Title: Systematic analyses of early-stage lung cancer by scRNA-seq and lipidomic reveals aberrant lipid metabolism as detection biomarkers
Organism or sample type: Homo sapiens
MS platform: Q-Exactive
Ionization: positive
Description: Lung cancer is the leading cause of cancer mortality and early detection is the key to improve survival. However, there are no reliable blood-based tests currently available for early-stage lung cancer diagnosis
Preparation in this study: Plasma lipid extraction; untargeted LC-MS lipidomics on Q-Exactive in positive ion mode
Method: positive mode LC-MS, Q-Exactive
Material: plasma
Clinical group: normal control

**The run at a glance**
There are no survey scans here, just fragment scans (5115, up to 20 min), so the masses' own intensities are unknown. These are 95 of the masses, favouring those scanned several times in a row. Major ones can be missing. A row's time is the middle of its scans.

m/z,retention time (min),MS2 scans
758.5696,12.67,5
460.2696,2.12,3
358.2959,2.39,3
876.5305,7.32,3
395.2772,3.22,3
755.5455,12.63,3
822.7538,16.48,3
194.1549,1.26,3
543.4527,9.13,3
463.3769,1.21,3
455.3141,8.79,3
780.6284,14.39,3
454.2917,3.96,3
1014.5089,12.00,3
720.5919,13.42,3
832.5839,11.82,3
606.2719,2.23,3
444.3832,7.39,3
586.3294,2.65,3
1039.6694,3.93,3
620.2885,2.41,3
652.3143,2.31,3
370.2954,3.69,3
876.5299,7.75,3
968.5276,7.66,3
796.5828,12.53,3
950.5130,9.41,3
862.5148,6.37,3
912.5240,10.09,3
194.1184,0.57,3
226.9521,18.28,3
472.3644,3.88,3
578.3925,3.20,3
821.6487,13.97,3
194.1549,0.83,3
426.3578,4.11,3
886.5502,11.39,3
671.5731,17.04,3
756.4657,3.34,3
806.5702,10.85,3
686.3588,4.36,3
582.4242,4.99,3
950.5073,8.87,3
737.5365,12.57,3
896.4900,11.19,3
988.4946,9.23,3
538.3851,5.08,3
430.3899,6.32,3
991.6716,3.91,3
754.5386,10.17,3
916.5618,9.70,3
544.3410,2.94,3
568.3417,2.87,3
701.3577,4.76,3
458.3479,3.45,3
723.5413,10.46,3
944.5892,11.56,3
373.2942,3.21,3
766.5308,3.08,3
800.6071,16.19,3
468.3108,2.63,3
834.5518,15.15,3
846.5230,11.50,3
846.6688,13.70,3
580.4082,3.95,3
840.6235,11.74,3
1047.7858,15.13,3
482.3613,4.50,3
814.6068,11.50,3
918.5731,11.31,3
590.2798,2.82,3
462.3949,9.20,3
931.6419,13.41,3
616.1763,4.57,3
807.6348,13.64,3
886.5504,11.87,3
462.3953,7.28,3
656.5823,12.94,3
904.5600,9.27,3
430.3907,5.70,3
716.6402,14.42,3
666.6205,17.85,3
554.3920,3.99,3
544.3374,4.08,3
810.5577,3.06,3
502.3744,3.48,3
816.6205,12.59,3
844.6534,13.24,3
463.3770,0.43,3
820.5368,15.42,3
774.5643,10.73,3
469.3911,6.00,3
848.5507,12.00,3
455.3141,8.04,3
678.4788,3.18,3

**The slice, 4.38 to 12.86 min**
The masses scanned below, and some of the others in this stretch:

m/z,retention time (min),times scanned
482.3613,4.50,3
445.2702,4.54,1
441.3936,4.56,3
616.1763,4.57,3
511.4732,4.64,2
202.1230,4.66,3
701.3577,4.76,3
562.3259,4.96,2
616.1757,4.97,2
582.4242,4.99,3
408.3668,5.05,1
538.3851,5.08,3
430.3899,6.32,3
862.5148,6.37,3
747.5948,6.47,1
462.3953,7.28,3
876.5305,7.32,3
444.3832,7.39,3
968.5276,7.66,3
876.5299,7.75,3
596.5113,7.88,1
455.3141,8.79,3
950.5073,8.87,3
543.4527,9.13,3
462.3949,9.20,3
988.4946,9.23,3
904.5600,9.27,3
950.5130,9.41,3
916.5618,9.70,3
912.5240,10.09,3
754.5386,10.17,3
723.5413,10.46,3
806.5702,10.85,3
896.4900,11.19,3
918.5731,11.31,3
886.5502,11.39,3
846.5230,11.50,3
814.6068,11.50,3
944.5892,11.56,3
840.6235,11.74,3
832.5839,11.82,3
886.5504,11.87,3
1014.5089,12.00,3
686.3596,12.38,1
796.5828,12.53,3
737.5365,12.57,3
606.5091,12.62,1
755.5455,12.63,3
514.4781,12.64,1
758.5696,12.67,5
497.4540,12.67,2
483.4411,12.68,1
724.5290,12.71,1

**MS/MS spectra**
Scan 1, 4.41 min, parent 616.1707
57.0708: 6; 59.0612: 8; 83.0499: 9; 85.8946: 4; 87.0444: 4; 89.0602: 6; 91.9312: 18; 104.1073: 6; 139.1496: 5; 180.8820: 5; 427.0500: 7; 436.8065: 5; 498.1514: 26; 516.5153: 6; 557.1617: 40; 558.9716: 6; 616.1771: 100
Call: By mass alone: 139.1496 C10H19+, 104.1073 C5H14NO+, 89.0602 C4H9O2+, 87.0444 C4H7O2+, 59.0612 C2H7N2+, 57.0708 C4H9+. Often a marker: 104.1073 (choline); isomers are possible. No formula scored well. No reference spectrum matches.

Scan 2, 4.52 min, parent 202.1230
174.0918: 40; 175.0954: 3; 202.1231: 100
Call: [M+H]+ of C13H15NO; best candidate, uncertain: 6-ethoxy-2,4-dimethylquinoline, CCOc1ccc2nc(C)cc(C)c2c1. Class: Quinolines and derivatives.
Possible structures for C13H15NO [M+H]+ (probability): 6-ethoxy-2,4-dimethylquinoline, CCOc1ccc2nc(C)cc(C)c2c1 (0.67); none of these (0.33)
Annotated peaks: 174.0918: C11H12NO+ (C2H4 lost); 202.1231: C13H16NO+ precursor

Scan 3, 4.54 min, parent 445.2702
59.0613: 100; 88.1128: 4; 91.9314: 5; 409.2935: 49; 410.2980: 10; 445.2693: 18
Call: Tentative composition C22H43ClNaO5+. Much of the strong signal is not assigned to this ion.

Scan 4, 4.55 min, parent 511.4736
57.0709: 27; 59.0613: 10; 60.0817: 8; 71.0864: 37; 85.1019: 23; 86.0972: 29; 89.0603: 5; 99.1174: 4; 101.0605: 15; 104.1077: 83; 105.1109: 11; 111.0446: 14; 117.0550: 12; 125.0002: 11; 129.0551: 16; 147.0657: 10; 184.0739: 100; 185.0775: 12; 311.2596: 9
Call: By mass alone: 117.0550 C5H9O3+, 104.1077 C5H14NO+, 86.0972 C5H12N+, 85.1019 C6H13+, 71.0864 C5H11+, 60.0817 C3H10N+, 59.0613 C2H7N2+, 57.0709 C4H9+. Often a marker: 104.1077 (choline); isomers are possible. No formula scored well. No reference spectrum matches.

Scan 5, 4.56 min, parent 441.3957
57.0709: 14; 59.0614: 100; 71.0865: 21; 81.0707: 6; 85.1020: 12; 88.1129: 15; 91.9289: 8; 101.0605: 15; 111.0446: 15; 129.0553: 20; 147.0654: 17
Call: Likely formula C27H52O4 ([M+H]+, ion C27H53O4+). Much of the strong signal is not assigned to this ion.

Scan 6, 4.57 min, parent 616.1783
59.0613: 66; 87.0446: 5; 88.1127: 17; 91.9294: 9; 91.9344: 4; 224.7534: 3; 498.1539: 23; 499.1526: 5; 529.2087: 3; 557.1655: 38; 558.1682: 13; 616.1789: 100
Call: By mass alone: 88.1127 C5H14N+, 87.0446 C4H7O2+, 59.0613 C2H7N2+. No formula scored well. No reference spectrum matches.

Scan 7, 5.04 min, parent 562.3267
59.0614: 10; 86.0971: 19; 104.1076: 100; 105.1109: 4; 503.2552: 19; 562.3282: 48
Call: A weak lead: LPC 18:0, C26H54NO7P, [M+K]+.
Annotated peaks: 86.0971: C5H12N+; 104.1076: C5H14NO+; 503.2552: C23H45KO7P+ (C3H9N lost); 562.3282: C26H54KNO7P+ precursor

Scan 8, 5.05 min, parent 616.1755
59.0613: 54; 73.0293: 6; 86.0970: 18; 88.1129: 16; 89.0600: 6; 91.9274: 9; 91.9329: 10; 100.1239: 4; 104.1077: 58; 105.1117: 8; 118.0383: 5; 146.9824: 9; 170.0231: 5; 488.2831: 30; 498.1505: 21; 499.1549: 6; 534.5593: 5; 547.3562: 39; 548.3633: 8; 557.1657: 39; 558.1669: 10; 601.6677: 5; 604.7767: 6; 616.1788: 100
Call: By mass alone: 104.1077 C5H14NO+, 89.0600 C4H9O2+, 88.1129 C5H14N+, 86.0970 C5H12N+, 73.0293 C3H5O2+, 59.0613 C2H7N2+. Often a marker: 104.1077 (choline), 86.0970 (leucine or isoleucine immonium); isomers are possible. No formula scored well. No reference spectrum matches.

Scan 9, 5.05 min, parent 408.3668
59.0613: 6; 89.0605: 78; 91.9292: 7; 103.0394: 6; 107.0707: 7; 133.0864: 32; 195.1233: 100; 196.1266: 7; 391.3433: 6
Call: Tentatively 2-[2-[2-(2-tetradecoxyethoxy)ethoxy]ethoxy]ethanol, CCCCCCCCCCCCCCOCCOCCOCCOCCO or a related isomer (C22H46O5, [M+NH4]+). Class: Organooxygen compounds.
Annotated peaks: 103.0394: C4H7O3+; 107.0707: C4H11O3+; 195.1233: C8H19O5+; 391.3433: C22H47O5+ (NH3 lost)

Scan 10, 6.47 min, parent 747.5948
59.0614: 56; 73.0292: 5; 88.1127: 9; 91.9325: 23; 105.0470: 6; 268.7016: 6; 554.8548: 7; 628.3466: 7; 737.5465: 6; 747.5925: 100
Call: Tentative composition C42H84O8P+. This scan alone may not settle the call.

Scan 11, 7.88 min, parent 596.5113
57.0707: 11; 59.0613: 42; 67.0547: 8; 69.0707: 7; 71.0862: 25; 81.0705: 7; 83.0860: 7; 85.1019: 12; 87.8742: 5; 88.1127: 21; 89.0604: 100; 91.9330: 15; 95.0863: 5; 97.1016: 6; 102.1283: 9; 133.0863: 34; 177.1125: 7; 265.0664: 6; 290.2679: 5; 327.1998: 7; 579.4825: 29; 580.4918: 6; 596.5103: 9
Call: The ion is C32H70NO8+. Class: Organooxygen compounds.
Annotated peaks: 57.0707: C4H9+; 67.0547: C5H7+; 69.0707: C5H9+; 71.0862: C5H11+; 81.0705: C6H9+; 83.0860: C6H11+; 85.1019: C6H13+; 95.0863: C7H11+; 97.1016: C7H13+; 579.4825: C32H67O8+ (NH3 lost); 596.5103: C32H70NO8+ precursor

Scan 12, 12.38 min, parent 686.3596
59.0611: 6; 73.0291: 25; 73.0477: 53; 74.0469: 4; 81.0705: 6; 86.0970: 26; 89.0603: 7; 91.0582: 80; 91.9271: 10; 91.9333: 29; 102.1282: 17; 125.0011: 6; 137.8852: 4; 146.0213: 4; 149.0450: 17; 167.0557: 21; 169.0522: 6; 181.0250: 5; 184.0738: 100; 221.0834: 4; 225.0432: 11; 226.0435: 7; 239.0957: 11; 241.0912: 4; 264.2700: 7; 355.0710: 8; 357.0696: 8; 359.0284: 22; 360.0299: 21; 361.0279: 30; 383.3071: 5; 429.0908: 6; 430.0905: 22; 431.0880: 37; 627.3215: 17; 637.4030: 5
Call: By mass alone: 102.1282 C6H16N+, 89.0603 C4H9O2+, 86.0970 C5H12N+, 81.0705 C6H9+, 73.0291 C3H5O2+, 59.0611 C2H7N2+. No formula scored well. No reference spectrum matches.

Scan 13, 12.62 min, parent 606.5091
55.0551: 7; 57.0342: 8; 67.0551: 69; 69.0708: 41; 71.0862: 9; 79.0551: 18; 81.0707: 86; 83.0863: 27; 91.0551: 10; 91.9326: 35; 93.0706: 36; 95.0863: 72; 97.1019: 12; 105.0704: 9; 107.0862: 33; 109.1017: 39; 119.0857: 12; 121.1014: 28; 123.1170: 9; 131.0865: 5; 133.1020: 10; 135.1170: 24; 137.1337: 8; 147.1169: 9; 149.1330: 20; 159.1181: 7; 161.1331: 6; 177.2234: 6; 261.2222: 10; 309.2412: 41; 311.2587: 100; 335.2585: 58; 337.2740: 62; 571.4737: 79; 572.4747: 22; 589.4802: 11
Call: The ion is C37H68NO5+. Class: Glycerolipids.
Annotated peaks: 55.0551: C4H7+; 57.0342: C3H5O+; 67.0551: C5H7+; 69.0708: C5H9+; 71.0862: C5H11+; 79.0551: C6H7+; 81.0707: C6H9+; 83.0863: C6H11+; 91.0551: C7H7+; 93.0706: C7H9+; 95.0863: C7H11+; 97.1019: C7H13+; 105.0704: C8H9+; 107.0862: C8H11+; 109.1017: C8H13+; 119.0857: C9H11+; 121.1014: C9H13+; 123.1170: C9H15+; 131.0865: C10H11+; 133.1020: C10H13+; 135.1170: C10H15+; 137.1337: C10H17+; 147.1169: C11H15+; 149.1330: C11H17+; 159.1181: C12H15+; 161.1331: C12H17+; 261.2222: C18H29O+; 311.2587: C19H35O3+; 335.2585: C21H35O3+; 337.2740: C21H37O3+; 571.4737: C37H63O4+ (H2O + NH3 lost)

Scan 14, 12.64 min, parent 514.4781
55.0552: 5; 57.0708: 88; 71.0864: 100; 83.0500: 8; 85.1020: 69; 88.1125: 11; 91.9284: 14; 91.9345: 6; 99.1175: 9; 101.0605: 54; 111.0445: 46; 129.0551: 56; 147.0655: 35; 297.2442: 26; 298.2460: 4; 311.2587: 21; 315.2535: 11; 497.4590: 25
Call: Likely formula C31H60O4 ([M+NH4]+, ion C31H64NO4+). Class: Fatty Acyls.
Possible structures for C31H60O4 [M+NH4]+ (probability): 1-O-dodecyl 6-O-tridecyl hexanedioate, CCCCCCCCCCCCCOC(=O)CCCCC(=O)OCCCCCCCCCCCC (0.11); CC(C)CCCCCCCCCCOC(=O)CCCCC(=O)OCCCCCCCCCC(C)C (in silico) (0.04); none of these (0.85)
Annotated peaks: 55.0552: C4H7+; 57.0708: C4H9+; 71.0864: C5H11+; 83.0500: C5H7O+; 85.1020: C6H13+; 99.1175: C7H15+; 101.0605: C5H9O2+; 111.0445: C6H7O2+; 129.0551: C6H9O3+; 147.0655: C6H11O4+; 315.2535: C18H35O4+ (C13H29N lost); 497.4590: C31H61O4+ (NH3 lost)

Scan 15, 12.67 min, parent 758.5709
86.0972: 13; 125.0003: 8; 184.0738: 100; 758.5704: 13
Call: Fragments are those of a phosphatidylcholine. Mass fits PC 34:2, C42H80NO8P, as [M+H]+.
Annotated peaks: 86.0972: C5H12N+; 125.0003: C2H6O4P+; 184.0738: C5H15NO4P+; 758.5704: C42H81NO8P+ precursor

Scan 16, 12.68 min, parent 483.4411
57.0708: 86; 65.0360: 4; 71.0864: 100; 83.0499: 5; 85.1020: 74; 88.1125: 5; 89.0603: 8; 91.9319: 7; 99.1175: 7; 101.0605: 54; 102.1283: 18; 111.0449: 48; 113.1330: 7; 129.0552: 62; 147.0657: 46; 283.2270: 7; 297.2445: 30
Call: Likely formula C30H58O4 ([M+H]+, ion C30H59O4+). Class: Fatty Acyls.
Possible structures for C30H58O4 [M+H]+ (probability): bis(10-methylundecyl) hexanedioate, CC(C)CCCCCCCCCOC(=O)CCCCC(=O)OCCCCCCCCCC(C)C (0.24); didodecyl hexanedioate, CCCCCCCCCCCCOC(=O)CCCCC(=O)OCCCCCCCCCCCC (0.09); bis(2-ethyldecyl) hexanedioate, CCCCCCCCC(CC)COC(=O)CCCCC(=O)OCC(CC)CCCCCCCC (0.05); bis(2-butyloctyl) hexanedioate, CCCCCCC(CCCC)COC(=O)CCCCC(=O)OCC(CCCC)CCCCCC (0.04); none of these (0.58)
Annotated peaks: 57.0708: C4H9+; 71.0864: C5H11+; 83.0499: C5H7O+; 85.1020: C6H13+; 99.1175: C7H15+; 101.0605: C5H9O2+; 111.0449: C6H7O2+; 113.1330: C8H17+; 129.0552: C6H9O3+; 147.0657: C6H11O4+; 283.2270: C17H31O3+; 297.2445: C18H33O3+ (C12H26O lost)

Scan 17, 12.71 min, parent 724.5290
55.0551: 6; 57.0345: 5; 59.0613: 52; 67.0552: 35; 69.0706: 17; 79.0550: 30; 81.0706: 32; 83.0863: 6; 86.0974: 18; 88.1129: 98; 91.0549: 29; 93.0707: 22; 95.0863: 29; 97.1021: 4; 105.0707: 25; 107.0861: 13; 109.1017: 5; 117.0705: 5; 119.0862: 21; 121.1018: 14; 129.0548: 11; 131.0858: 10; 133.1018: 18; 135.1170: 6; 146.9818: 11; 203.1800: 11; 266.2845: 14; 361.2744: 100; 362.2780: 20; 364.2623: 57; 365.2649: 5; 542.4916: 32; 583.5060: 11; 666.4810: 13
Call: Likely formula C41H74NO7P ([M+H]+, ion C41H75NO7P+). Class: Glycerophospholipids.
Annotated peaks: 55.0551: C4H7+; 57.0345: C3H5O+; 67.0552: C5H7+; 69.0706: C5H9+; 79.0550: C6H7+; 81.0706: C6H9+; 83.0863: C6H11+; 86.0974: C5H12N+; 88.1129: C5H14N+; 91.0549: C7H7+; 93.0707: C7H9+; 95.0863: C7H11+; 97.1021: C7H13+; 105.0707: C8H9+; 107.0861: C8H11+; 109.1017: C8H13+; 117.0705: C9H9+; 119.0862: C9H11+; 121.1018: C9H13+; 129.0548: C6H9O3+; 131.0858: C10H11+; 133.1018: C10H13+; 135.1170: C10H15+; 203.1800: C15H23+; 266.2845: C18H36N+; 361.2744: C23H37O3+

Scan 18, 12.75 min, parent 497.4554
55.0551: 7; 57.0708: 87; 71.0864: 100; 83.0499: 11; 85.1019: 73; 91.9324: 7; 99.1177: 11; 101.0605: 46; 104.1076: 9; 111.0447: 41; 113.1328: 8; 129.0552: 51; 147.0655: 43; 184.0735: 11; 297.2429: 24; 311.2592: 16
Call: The ion is C31H61O4+. Class: Fatty Acyls.
Annotated peaks: 55.0551: C4H7+; 57.0708: C4H9+; 71.0864: C5H11+; 83.0499: C5H7O+; 85.1019: C6H13+; 99.1177: C7H15+; 101.0605: C5H9O2+; 111.0447: C6H7O2+; 113.1328: C8H17+; 129.0552: C6H9O3+; 147.0655: C6H11O4+; 297.2429: C18H33O3+; 311.2592: C19H35O3+ (C12H26O lost)

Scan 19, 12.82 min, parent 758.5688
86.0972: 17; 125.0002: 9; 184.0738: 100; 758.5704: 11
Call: PC 34:2, C42H80NO8P, [M+H]+; phosphatidylcholine by its class-specific fragments.
Annotated peaks: 86.0972: C5H12N+; 125.0002: C2H6O4P+; 184.0738: C5H15NO4P+; 758.5704: C42H81NO8P+ precursor

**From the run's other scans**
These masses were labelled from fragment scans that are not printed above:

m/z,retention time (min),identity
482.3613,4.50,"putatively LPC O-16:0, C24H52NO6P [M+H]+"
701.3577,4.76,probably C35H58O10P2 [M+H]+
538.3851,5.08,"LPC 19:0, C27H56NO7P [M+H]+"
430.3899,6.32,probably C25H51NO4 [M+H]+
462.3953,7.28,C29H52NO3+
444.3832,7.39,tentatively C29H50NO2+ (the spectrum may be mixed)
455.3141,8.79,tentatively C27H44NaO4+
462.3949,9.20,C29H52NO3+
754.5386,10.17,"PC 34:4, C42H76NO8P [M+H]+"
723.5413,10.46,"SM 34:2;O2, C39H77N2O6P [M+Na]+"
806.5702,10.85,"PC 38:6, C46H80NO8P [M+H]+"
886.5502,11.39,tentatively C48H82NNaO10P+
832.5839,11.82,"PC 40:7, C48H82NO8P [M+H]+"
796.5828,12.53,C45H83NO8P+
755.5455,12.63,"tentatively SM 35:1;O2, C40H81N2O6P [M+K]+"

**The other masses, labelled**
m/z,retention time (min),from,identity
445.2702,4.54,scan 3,tentatively C22H43ClNaO5+ (the spectrum may be mixed)
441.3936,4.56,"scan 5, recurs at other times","probably C27H52O4 [M+H]+ (the spectrum may be mixed) (perhaps background, or a peak's tail)"
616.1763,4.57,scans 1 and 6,unknown
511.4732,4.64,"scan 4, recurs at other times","unknown (perhaps background, or a peak's tail)"
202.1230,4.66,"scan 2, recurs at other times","tentatively 6-ethoxy-2,4-dimethylquinoline, C13H15NO [M+H]+ (perhaps background, or a peak's tail)"
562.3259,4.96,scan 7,"tentatively LPC 18:0, C26H54NO7P [M+K]+"
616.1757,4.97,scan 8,unknown
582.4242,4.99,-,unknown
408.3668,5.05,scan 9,"tentatively 2-[2-[2-(2-tetradecoxyethoxy)ethoxy]ethoxy]ethanol or an isomer, C22H46O5 [M+NH4]+, usually a lab contaminant"
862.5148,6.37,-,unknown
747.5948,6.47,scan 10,tentatively C42H84O8P+
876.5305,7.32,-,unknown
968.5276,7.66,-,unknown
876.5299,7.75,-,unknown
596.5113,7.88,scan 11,C32H70NO8+
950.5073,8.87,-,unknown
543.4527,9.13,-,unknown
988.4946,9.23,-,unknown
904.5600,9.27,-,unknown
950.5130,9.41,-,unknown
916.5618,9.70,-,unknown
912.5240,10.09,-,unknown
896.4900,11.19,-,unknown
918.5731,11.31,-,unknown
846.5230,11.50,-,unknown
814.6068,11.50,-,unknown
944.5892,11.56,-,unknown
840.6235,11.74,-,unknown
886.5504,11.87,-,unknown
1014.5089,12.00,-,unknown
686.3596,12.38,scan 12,unknown
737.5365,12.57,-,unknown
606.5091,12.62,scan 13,C37H68NO5+
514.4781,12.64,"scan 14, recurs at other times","probably C31H60O4 [M+NH4]+ (perhaps background, or a peak's tail)"
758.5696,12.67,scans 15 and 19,"PC 34:2, C42H80NO8P [M+H]+"
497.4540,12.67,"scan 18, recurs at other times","C31H61O4+ (perhaps background, or a peak's tail)"
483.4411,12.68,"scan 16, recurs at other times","probably C30H58O4 [M+H]+ (perhaps background, or a peak's tail)"
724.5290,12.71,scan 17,probably C41H74NO7P [M+H]+